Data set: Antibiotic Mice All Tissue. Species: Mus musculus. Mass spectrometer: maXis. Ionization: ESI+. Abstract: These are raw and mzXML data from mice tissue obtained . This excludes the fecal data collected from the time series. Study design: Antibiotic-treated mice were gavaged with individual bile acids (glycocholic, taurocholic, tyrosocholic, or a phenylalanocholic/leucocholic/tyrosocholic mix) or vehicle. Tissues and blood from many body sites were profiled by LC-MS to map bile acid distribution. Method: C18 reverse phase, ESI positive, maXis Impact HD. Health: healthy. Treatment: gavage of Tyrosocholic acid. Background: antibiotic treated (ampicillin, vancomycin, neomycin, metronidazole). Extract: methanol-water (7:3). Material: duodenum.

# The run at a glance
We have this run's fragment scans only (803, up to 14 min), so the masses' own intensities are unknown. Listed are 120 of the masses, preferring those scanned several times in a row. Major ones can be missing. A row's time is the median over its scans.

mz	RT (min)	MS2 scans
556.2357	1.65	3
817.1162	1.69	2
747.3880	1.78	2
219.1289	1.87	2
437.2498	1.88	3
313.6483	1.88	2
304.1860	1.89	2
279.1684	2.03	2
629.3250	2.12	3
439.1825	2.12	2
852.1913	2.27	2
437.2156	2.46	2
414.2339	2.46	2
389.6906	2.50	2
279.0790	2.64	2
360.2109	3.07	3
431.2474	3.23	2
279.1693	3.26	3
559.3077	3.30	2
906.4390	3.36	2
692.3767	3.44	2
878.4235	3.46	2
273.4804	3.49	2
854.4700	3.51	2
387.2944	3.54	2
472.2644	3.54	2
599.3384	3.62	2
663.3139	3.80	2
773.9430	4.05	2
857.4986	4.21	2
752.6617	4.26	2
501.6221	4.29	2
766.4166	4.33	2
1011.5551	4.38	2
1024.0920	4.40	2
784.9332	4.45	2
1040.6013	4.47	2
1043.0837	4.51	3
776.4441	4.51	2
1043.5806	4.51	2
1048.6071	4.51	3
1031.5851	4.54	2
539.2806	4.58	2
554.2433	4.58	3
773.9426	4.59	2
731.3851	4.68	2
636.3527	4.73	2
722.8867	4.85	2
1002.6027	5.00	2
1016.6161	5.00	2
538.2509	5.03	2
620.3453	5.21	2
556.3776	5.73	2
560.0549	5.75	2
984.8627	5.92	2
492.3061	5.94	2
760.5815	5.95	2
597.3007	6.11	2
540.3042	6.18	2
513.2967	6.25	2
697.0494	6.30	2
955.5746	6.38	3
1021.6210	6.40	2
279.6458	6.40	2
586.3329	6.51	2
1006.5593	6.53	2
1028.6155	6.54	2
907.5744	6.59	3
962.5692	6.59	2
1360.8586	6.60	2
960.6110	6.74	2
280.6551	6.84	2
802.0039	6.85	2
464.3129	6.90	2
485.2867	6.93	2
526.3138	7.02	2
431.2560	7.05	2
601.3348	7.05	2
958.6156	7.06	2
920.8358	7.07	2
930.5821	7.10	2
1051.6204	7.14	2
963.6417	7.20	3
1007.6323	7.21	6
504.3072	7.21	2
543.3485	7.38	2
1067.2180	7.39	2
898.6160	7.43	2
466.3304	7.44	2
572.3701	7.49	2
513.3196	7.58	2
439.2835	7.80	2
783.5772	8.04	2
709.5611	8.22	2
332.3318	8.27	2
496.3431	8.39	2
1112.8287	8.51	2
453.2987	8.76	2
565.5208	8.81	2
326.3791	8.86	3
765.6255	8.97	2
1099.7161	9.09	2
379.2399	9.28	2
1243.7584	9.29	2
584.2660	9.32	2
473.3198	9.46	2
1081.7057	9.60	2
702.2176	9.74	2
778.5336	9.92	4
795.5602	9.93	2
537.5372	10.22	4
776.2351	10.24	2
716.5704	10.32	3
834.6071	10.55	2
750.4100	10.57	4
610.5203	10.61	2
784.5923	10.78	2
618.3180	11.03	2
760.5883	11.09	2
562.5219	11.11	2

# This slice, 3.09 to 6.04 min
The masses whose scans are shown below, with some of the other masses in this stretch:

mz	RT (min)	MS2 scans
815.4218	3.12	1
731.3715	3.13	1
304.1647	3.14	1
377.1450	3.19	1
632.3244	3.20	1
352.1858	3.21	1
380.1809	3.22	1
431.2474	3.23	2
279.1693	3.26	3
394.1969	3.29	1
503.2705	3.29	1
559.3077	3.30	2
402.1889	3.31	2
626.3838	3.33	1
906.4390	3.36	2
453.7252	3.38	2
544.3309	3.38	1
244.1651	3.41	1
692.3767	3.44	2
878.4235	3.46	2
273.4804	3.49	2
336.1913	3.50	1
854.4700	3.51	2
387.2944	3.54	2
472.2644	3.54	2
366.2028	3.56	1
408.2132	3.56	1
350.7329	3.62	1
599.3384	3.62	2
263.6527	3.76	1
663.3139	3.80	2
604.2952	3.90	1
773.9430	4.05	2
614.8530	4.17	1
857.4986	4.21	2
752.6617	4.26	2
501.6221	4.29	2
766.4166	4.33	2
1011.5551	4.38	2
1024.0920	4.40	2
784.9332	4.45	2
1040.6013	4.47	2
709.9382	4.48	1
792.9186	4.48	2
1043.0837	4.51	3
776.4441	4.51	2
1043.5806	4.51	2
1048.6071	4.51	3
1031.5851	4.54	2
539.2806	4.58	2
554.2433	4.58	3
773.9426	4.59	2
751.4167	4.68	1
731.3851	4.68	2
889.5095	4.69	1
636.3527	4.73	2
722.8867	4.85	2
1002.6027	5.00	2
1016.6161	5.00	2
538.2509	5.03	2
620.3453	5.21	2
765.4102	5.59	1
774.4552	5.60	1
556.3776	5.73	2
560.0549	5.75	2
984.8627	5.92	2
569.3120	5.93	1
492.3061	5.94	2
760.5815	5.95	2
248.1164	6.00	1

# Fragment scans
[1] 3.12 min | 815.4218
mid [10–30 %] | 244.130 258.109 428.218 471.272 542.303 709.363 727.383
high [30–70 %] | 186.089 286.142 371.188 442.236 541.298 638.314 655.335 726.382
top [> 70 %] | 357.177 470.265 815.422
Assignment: Ion formula probably C34H59N10O13+. Estimated probability 0.69.
Annotated peaks:
726.382 C31H52N9O11+
815.422 C34H59N10O13+ (precursor)

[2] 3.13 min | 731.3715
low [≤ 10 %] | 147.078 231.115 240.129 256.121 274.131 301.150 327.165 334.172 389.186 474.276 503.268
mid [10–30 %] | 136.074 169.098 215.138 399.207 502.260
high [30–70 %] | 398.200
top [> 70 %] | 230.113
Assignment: Ion formula probably C34H51N8O10+. Estimated probability 0.65.
Annotated peaks:
136.074 C8H10NO+
169.098 C8H13N2O2+
240.129 C6H18N5O5+
256.121 C13H14N5O+

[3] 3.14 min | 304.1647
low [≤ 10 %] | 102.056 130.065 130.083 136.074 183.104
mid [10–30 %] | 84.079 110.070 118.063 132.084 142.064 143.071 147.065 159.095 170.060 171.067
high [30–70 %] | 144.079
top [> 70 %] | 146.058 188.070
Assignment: Tentatively Val-trp, CC(C)C(N)C(=O)NC(Cc1c[nH]c2ccccc12)C(=O)O or a related isomer (C16H21N3O3, [M+H]+). Estimated probability 0.57. Class: Carboxylic acids and derivatives.
Annotated peaks:
84.079 C5H10N+
102.056 C4H8NO2+
110.070 C5H8N3+
118.063 C8H8N+
130.065 C9H8N+
136.074 C8H10NO+
142.064 C10H8N+
143.071 C7H11O3+
144.079 C10H10N+
146.058 C4H8N3O3+
170.060 C11H8NO+
188.070 C11H10NO2+

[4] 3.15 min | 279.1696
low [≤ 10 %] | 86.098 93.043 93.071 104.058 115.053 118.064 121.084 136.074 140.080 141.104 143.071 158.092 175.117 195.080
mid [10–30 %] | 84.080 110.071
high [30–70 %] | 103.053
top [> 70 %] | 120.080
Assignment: Tentatively Phenylalanylisoleucine, CCC(C)C(NC(=O)C(N)Cc1ccccc1)C(=O)O or a related isomer (C15H22N2O3, [M+H]+). Estimated probability 0.56. Class: Carboxylic acids and derivatives.
Annotated peaks:
84.080 C5H10N+
93.043 C5H5N2+
93.071 C7H9+
103.053 C8H7+
115.053 C9H7+
118.064 C8H8N+
120.080 C8H10N+
136.074 C8H10NO+
143.071 C7H11O3+

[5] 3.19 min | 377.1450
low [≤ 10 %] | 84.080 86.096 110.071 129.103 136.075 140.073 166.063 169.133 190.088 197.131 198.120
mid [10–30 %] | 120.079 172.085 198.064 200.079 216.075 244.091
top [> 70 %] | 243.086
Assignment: Likely Riboflavin, Cc1cc2nc3c(=O)[nH]c(=O)nc-3n(CC(O)C(O)C(O)CO)c2cc1C (C17H20N4O6, [M+H]+). Estimated probability 0.90. Class: Pteridines and derivatives.
Annotated peaks:
84.080 C5H10N+
110.071 C5H8N3+
120.079 C8H10N+
136.075 C8H10NO+
172.085 C10H10N3+
198.064 C11H8N3O+
216.075 C11H10N3O2+
Chance of each structure for C17H20N4O6 [M+H]+:
Riboflavin, Cc1cc2nc3c(=O)[nH]c(=O)nc-3n(CC(O)C(O)C(O)CO)c2cc1C 0.90
something else 0.10

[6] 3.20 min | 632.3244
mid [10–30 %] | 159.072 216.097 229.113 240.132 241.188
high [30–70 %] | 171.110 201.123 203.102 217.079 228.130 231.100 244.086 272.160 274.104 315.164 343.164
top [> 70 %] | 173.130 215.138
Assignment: Ion formula probably C26H46N7O11+. This ion alone may not settle the call. Estimated probability 0.58.
Annotated peaks:
173.130 C13H17+
201.123 C9H17N2O3+
215.138 C10H19N2O3+
228.130 C5H18N5O5+
229.113 C5H17N4O6+
241.188 C13H25N2O2+

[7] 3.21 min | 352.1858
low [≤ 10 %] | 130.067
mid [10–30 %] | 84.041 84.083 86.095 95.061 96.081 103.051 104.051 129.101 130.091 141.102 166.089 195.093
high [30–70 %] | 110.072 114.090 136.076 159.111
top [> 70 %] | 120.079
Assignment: Ion formula probably C17H26N3O5+. Estimated probability 0.57.
Annotated peaks:
84.083 C5H10N+
86.095 C5H12N+
95.061 C5H7N2+
96.081 C6H10N+
103.051 C3H7N2O2+
104.051 C7H6N+
110.072 C5H8N3+
114.090 C6H12NO+
120.079 C8H10N+
129.101 C6H13N2O+
136.076 C8H10NO+
141.102 C7H13N2O+
Chance of each structure for C17H25N3O5 [M+H]+:
Ser-Val-Phe, CC(C)C(NC(=O)C(N)CO)C(=O)NC(Cc1ccccc1)C(=O)O 0.15
Phe-Ser-Val, CC(C)C(NC(=O)C(CO)NC(=O)C(N)Cc1ccccc1)C(=O)O 0.05
CC(C)C(NC(=O)C(O)CN)C(=O)NC(Cc1ccccc1)C(=O)O 0.05
something else 0.75

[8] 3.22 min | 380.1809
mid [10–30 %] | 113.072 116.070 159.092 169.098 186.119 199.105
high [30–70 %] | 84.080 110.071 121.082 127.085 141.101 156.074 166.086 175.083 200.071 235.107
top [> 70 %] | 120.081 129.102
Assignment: Likely formula C18H25N3O6 ([M+H]+, ion C18H26N3O6+). Estimated probability 0.75.
Annotated peaks:
84.080 C5H10N+
110.071 C5H8N3+
113.072 C5H9N2O+
116.070 C5H10NO2+
120.081 C8H10N+
127.085 C6H11N2O+
129.102 C6H13N2O+
141.101 C7H13N2O+
159.092 C10H11N2+
166.086 C9H12NO2+
169.098 C8H13N2O2+
200.071 C12H10NO2+
235.107 C12H15N2O3+
Chance of each structure for C18H25N3O6 [M+H]+:
Asp-Val-Phe, CC(C)C(NC(=O)C(N)CC(=O)O)C(=O)NC(Cc1ccccc1)C(=O)O 0.20
Val-Asp-Phe, CC(C)C(N)C(=O)NC(CC(=O)O)C(=O)NC(Cc1ccccc1)C(=O)O 0.11
Asp-Phe-Val, CC(C)C(NC(=O)C(Cc1ccccc1)NC(=O)C(N)CC(=O)O)C(=O)O 0.06
something else 0.63

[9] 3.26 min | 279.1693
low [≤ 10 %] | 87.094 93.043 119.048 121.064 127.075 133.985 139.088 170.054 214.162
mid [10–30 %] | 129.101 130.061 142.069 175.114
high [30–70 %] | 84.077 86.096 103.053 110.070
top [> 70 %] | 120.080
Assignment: Tentatively H-Leu-Phe-OH, CC(C)CC(N)C(=O)NC(Cc1ccccc1)C(=O)O or a related isomer (C15H22N2O3, [M+H]+). Estimated probability 0.56. Class: Carboxylic acids and derivatives.
Annotated peaks:
86.096 C5H12N+
93.043 C5H5N2+
103.053 C8H7+
119.048 C8H7O+
120.080 C8H10N+
121.064 C8H9O+
127.075 C7H11O2+
129.101 C6H13N2O+
139.088 C7H11N2O+

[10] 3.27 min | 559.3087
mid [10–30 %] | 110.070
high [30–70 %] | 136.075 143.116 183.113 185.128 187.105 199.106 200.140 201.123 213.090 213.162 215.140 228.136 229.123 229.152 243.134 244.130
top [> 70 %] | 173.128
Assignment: Likely formula C24H42N6O9 ([M+H]+, ion C24H43N6O9+). A better scan would help confirm this. Estimated probability 0.79.
Annotated peaks:
110.070 C5H8N3+
136.075 C8H10NO+
173.128 C8H17N2O2+
183.113 C9H15N2O2+
185.128 C9H17N2O2+
199.106 C9H15N2O3+
200.140 C9H18N3O2+
201.123 C9H17N2O3+
215.140 C10H19N2O3+
229.152 C11H21N2O3+
244.130 C10H18N3O4+
Chance of each structure for C24H42N6O9 [M+H]+:
CC(C)CC(NC(=O)C(N)CC(N)=O)C(=O)NC(CC(=O)O)C(=O)NC(C(=O)NC(C(=O)O)C(C)C)C(C)C (in silico) 0.10
something else 0.90

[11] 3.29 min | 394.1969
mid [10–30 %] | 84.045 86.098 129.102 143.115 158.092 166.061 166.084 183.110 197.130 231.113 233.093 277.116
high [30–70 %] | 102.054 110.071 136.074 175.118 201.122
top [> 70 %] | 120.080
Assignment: [M+H]+ of C19H27N3O6; probably Glu-Val-Phe, CC(C)C(NC(=O)C(N)CCC(=O)O)C(=O)NC(Cc1ccccc1)C(=O)O or a near isomer. A better scan would help confirm this. Estimated probability 0.71.
Annotated peaks:
84.045 C4H6NO+
86.098 C5H12N+
102.054 C4H8NO2+
110.071 C5H8N3+
120.080 C8H10N+
129.102 C6H13N2O+
136.074 C8H10NO+
158.092 C6H12N3O2+
166.061 C7H8N3O2+
166.084 C9H12NO2+
183.110 C9H15N2O2+
201.122 C9H17N2O3+
231.113 C13H15N2O2+
277.116 C14H17N2O4+
Chance of each structure for C19H27N3O6 [M+H]+:
Glu-Val-Phe, CC(C)C(NC(=O)C(N)CCC(=O)O)C(=O)NC(Cc1ccccc1)C(=O)O 0.17
something else 0.83

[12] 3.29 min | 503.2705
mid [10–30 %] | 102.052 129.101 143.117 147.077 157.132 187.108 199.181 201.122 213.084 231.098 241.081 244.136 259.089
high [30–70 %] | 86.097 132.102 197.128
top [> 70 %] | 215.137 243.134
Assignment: Ion formula probably C22H39N4O9+. Estimated probability 0.69.
Annotated peaks:
86.097 C5H12N+
129.101 C6H13N2O+
132.102 C6H14NO2+
143.117 C7H15N2O+
147.077 C5H11N2O3+
157.132 C8H17N2O+
187.108 C8H15N2O3+
197.128 C10H17N2O2+
199.181 C11H23N2O+
201.122 C9H17N2O3+
215.137 C10H19N2O3+
231.098 C9H15N2O5+
241.081 C10H13N2O5+
243.134 C11H19N2O4+
Chance of each structure for C22H38N4O9 [M+H]+:
CC(C)CC(N)C(=O)NC(CCC(=O)O)C(=O)NC(CCC(=O)O)C(=O)NC(CC(C)C)C(=O)O 0.15
something else 0.85

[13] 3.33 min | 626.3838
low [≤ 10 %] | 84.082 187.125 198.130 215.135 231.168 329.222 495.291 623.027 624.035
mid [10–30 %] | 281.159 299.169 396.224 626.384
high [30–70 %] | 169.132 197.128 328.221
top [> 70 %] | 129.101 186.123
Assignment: Likely formula C29H51N7O8 ([M+H]+, ion C29H52N7O8+). Estimated probability 0.84.
Annotated peaks:
84.082 C5H10N+
129.101 C6H13N2O+
169.132 C9H17N2O+
186.123 C8H16N3O2+
197.128 C10H17N2O2+
231.168 C11H23N2O3+
626.384 C29H52N7O8+ (precursor)

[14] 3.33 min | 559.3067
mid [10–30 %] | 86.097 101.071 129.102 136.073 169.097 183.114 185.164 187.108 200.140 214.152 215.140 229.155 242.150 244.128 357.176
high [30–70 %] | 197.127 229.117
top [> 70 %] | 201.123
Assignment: Ion formula probably C24H43N6O9+. Estimated probability 0.65.
Annotated peaks:
86.097 C5H12N+
101.071 C4H9N2O+
129.102 C6H13N2O+
169.097 C8H13N2O2+
183.114 C9H15N2O2+
185.164 C10H21N2O+
187.108 C8H15N2O3+
197.127 C10H17N2O2+
200.140 C9H18N3O2+
201.123 C9H17N2O3+
215.140 C10H19N2O3+
229.155 C11H21N2O3+
242.150 C11H20N3O3+
244.128 C10H18N3O4+

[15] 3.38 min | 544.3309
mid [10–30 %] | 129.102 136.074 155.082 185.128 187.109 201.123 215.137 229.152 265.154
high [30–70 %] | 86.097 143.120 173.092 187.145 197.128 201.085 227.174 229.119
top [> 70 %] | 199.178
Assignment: Ion formula probably C25H46N5O8+. Estimated probability 0.65.
Annotated peaks:
86.097 C5H12N+
129.102 C6H13N2O+
155.082 C7H11N2O2+
173.092 C7H13N2O3+
185.128 C9H17N2O2+
187.109 C8H15N2O3+
187.145 C9H19N2O2+
197.128 C10H17N2O2+
201.123 C9H17N2O3+
227.174 C12H23N2O2+
229.119 C10H17N2O4+
265.154 C14H21N2O3+

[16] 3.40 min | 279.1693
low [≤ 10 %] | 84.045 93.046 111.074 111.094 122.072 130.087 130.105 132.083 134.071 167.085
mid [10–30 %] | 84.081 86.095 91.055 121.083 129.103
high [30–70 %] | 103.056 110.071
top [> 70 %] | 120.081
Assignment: Likely formula C15H22N2O3 ([M+H]+, ion C15H23N2O3+). Estimated probability 0.91. Class: Carboxylic acids and derivatives.
Annotated peaks:
84.045 C4H6NO+
84.081 C5H10N+
86.095 C5H12N+
91.055 C7H7+
93.046 C5H5N2+
103.056 C8H7+
120.081 C8H10N+
129.103 C6H13N2O+
130.087 C6H12NO2+
167.085 C13H11+
Chance of each structure for C15H22N2O3 [M+H]+:
H-Leu-Phe-OH, CC(C)CC(N)C(=O)NC(Cc1ccccc1)C(=O)O 0.06
H-Phe-Leu-OH, CC(C)CC(NC(=O)C(N)Cc1ccccc1)C(=O)O 0.05
Phenylalanylisoleucine, CCC(C)C(NC(=O)C(N)Cc1ccccc1)C(=O)O 0.03
something else 0.86

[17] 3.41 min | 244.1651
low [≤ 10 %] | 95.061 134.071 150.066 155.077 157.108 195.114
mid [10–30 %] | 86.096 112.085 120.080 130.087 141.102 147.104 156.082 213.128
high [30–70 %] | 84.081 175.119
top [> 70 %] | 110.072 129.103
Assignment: Ion formula probably C11H22N3O3+. Estimated probability 0.56.
Annotated peaks:
84.081 C5H10N+
86.096 C5H12N+
95.061 C5H7N2+
110.072 C5H8N3+
112.085 C5H10N3+
120.080 C8H10N+
129.103 C6H13N2O+
130.087 C6H12NO2+
134.071 C7H8N3+
141.102 C7H13N2O+
195.114 C10H15N2O2+

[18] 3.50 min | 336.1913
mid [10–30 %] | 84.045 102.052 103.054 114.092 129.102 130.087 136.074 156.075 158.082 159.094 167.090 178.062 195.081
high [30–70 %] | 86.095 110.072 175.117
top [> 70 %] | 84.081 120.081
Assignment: Likely formula C17H25N3O4 ([M+H]+, ion C17H26N3O4+). A better scan would help confirm this. Estimated probability 0.75.
Annotated peaks:
84.045 C4H6NO+
84.081 C5H10N+
86.095 C5H12N+
103.054 C8H7+
110.072 C5H8N3+
114.092 C6H12NO+
120.081 C8H10N+
129.102 C6H13N2O+
130.087 C6H12NO2+
136.074 C8H10NO+
156.075 C6H10N3O2+
158.082 C7H12NO3+
178.062 C8H8N3O2+
195.081 C14H11O+
Chance of each structure for C17H25N3O4 [M+H]+:
Gly-Leu-Phe, CC(C)CC(NC(=O)CN)C(=O)NC(Cc1ccccc1)C(=O)O 0.08
Leu-Gly-Phe, CC(C)CC(N)C(=O)NCC(=O)NC(Cc1ccccc1)C(=O)O 0.06
CC(=O)NC(Cc1ccccc1)C(=O)NC(CCCCN)C(=O)O 0.06
something else 0.80

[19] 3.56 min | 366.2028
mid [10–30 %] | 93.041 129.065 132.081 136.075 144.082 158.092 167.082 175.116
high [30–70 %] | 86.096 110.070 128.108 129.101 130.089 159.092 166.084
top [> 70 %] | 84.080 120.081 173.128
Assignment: Tentatively Leu-Phe-Ser, CC(C)CC(N)C(=O)NC(Cc1ccccc1)C(=O)NC(CO)C(=O)O or a related isomer (C18H27N3O5, [M+H]+). Estimated probability 0.51.
Annotated peaks:
84.080 C5H10N+
86.096 C5H12N+
110.070 C5H8N3+
120.081 C8H10N+
128.108 C7H14NO+
129.065 C5H9N2O2+
129.101 C6H13N2O+
132.081 C9H10N+
136.075 C8H10NO+
144.082 C10H10N+
158.092 C6H12N3O2+
159.092 C10H11N2+
167.082 C8H11N2O2+
173.128 C8H17N2O2+

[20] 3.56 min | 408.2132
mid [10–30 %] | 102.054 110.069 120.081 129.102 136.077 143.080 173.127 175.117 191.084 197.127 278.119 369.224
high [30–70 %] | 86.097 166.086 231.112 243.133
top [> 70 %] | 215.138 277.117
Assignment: Likely formula C20H29N3O6 ([M+H]+, ion C20H30N3O6+). Estimated probability 0.93.
Annotated peaks:
86.097 C5H12N+
102.054 C4H8NO2+
110.069 C5H8N3+
120.081 C8H10N+
129.102 C6H13N2O+
136.077 C8H10NO+
143.080 C6H11N2O2+
166.086 C9H12NO2+
173.127 C8H17N2O2+
191.084 C15H11+
197.127 C10H17N2O2+
215.138 C10H19N2O3+
231.112 C13H15N2O2+
243.133 C11H19N2O4+
277.117 C14H17N2O4+
Chance of each structure for C20H29N3O6 [M+H]+:
Ile-Glu-Phe, CCC(C)C(N)C(=O)NC(CCC(=O)O)C(=O)NC(Cc1ccccc1)C(=O)O 0.17
Leu-Glu-Phe, CC(C)CC(N)C(=O)NC(CCC(=O)O)C(=O)NC(Cc1ccccc1)C(=O)O 0.13
something else 0.70

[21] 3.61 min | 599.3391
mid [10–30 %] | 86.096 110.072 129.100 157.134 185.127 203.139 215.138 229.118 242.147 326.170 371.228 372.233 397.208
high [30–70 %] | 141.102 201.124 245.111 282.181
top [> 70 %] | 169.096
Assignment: Ion formula probably C27H47N6O9+. Estimated probability 0.71.
Annotated peaks:
86.096 C5H12N+
110.072 C5H8N3+
141.102 C7H13N2O+
157.134 C8H17N2O+
169.096 C8H13N2O2+
185.127 C9H17N2O2+
201.124 C9H17N2O3+
203.139 C9H19N2O3+
215.138 C10H19N2O3+

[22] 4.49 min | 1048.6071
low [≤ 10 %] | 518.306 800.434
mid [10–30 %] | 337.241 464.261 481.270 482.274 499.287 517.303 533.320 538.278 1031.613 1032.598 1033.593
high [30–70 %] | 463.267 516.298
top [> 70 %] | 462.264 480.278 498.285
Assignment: Ion formula probably C52H94N3O14S2+. This ion alone may not settle the call. Estimated probability 0.87.
Annotated peaks:
337.241 C17H37O4S+

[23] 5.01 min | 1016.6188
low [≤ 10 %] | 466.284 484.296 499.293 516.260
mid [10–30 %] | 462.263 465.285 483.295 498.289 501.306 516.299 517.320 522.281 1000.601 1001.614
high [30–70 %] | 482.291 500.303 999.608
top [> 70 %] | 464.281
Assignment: Ion formula probably C52H94N3O12S2+. This ion alone may not settle the call. Estimated probability 0.88.
Annotated peaks:
999.608 C52H91N2O12S2+
1000.601 C51H90N3O12S2+

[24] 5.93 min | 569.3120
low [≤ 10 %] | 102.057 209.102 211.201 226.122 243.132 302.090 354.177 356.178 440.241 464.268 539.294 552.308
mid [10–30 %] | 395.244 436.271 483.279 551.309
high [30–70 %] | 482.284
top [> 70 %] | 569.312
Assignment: Likely formula C25H46N4O9 ([M+Na]+, ion C25H46N4NaO9+). Estimated probability 0.89. Class: Polypeptides. This ion alone may not settle the call.
Annotated peaks:
102.057 C4H8NO2+
354.177 C14H28NO9+
464.268 C22H39N3NaO6+
551.309 C25H44N4NaO8+
569.312 C25H46N4NaO9+ (precursor)

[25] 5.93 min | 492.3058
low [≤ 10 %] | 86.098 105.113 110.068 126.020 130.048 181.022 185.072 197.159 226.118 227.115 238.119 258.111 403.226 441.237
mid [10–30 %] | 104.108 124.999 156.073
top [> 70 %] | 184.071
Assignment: Likely formula C24H46NO7P ([M+H]+, ion C24H47NO7P+). Estimated probability 0.78. Class: Glycerophospholipids. A better scan would help confirm this.
Annotated peaks:
104.108 C5H14NO+
124.999 C2H6O4P+
184.071 C5H15NO4P+

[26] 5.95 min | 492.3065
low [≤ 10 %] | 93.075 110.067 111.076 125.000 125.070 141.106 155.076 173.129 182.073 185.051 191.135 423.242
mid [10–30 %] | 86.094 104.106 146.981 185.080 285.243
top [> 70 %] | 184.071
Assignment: Ion formula probably C24H47NO7P+. Estimated probability 0.82. Class: Glycerophospholipids.
Annotated peaks:
86.094 C5H12N+
104.106 C5H14NO+
125.000 C2H6O4P+
184.071 C5H15NO4P+
185.080 C9H13O4+
285.243 C17H33O3+

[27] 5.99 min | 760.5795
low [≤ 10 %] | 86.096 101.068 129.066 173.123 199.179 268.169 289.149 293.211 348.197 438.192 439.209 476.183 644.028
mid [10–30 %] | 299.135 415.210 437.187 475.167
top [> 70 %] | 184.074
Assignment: Probably PC 34:1, C42H82NO8P, as [M+H]+. Estimated probability 0.87.
Annotated peaks:
86.096 C5H12N+
293.211 C18H29O3+

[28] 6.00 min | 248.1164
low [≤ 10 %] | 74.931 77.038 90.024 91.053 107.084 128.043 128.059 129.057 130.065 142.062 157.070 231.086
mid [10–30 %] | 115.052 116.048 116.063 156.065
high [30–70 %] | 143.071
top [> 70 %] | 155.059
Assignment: Ion formula probably C16H14N3+. Estimated probability 0.52.
Annotated peaks:
77.038 C6H5+
91.053 C7H7+
116.048 C8H6N+
130.065 C9H8N+
155.059 C10H7N2+
Chance of each structure for C16H13N3 [M+H]+:
Yellow AB, Nc1ccc2ccccc2c1N=Nc1ccccc1 0.47
something else 0.53

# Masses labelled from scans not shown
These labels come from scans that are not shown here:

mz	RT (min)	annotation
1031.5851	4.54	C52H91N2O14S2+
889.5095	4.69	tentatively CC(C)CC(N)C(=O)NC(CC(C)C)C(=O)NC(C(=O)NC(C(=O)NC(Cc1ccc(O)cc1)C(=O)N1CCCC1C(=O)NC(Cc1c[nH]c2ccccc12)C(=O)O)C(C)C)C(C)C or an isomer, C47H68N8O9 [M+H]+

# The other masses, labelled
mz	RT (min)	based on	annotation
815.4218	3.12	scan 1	tentatively C34H59N10O13+
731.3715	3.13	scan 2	tentatively C34H51N8O10+
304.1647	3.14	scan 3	tentatively Val-trp or an isomer, C16H21N3O3 [M+H]+
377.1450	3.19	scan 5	likely Riboflavin, C17H20N4O6 [M+H]+
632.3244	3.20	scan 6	tentatively C26H46N7O11+
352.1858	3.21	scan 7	tentatively C17H26N3O5+
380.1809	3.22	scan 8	probably C18H25N3O6 [M+H]+
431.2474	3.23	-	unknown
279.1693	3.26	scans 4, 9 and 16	tentatively Phenylalanylisoleucine or an isomer, C15H22N2O3 [M+H]+
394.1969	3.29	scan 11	likely Glu-Val-Phe or an isomer, C19H27N3O6 [M+H]+
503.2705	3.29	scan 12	tentatively C22H39N4O9+
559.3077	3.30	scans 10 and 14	probably C24H42N6O9 [M+H]+
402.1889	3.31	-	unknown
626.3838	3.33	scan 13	probably C29H51N7O8 [M+H]+
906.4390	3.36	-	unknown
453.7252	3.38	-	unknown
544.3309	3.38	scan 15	tentatively C25H46N5O8+
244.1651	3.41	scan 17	tentatively C11H22N3O3+
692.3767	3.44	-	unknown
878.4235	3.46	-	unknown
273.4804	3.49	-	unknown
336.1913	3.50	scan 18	probably C17H25N3O4 [M+H]+
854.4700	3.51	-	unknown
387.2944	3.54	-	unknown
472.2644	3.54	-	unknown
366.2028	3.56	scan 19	tentatively Leu-Phe-Ser or an isomer, C18H27N3O5 [M+H]+
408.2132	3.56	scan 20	probably C20H29N3O6 [M+H]+
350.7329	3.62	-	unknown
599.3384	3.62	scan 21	tentatively C27H47N6O9+
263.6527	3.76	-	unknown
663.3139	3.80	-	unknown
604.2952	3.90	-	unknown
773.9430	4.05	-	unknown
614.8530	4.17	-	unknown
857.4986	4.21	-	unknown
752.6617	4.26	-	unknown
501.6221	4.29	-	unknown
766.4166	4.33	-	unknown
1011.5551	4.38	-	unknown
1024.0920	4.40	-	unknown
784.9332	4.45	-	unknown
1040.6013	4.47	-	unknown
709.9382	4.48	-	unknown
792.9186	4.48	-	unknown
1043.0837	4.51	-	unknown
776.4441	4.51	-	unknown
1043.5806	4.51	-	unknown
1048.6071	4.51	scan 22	tentatively C52H94N3O14S2+
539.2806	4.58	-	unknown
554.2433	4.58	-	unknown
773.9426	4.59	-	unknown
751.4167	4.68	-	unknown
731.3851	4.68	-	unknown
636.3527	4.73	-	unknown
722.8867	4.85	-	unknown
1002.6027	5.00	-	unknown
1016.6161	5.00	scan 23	tentatively C52H94N3O12S2+
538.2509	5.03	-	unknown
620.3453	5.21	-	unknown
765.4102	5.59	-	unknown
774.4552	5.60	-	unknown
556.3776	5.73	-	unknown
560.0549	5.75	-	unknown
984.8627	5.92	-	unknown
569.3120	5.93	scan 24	probably C25H46N4O9 [M+Na]+
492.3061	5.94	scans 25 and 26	probably C24H46NO7P [M+H]+
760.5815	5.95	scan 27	likely PC 34:1, C42H82NO8P [M+H]+
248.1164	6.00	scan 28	tentatively C16H14N3+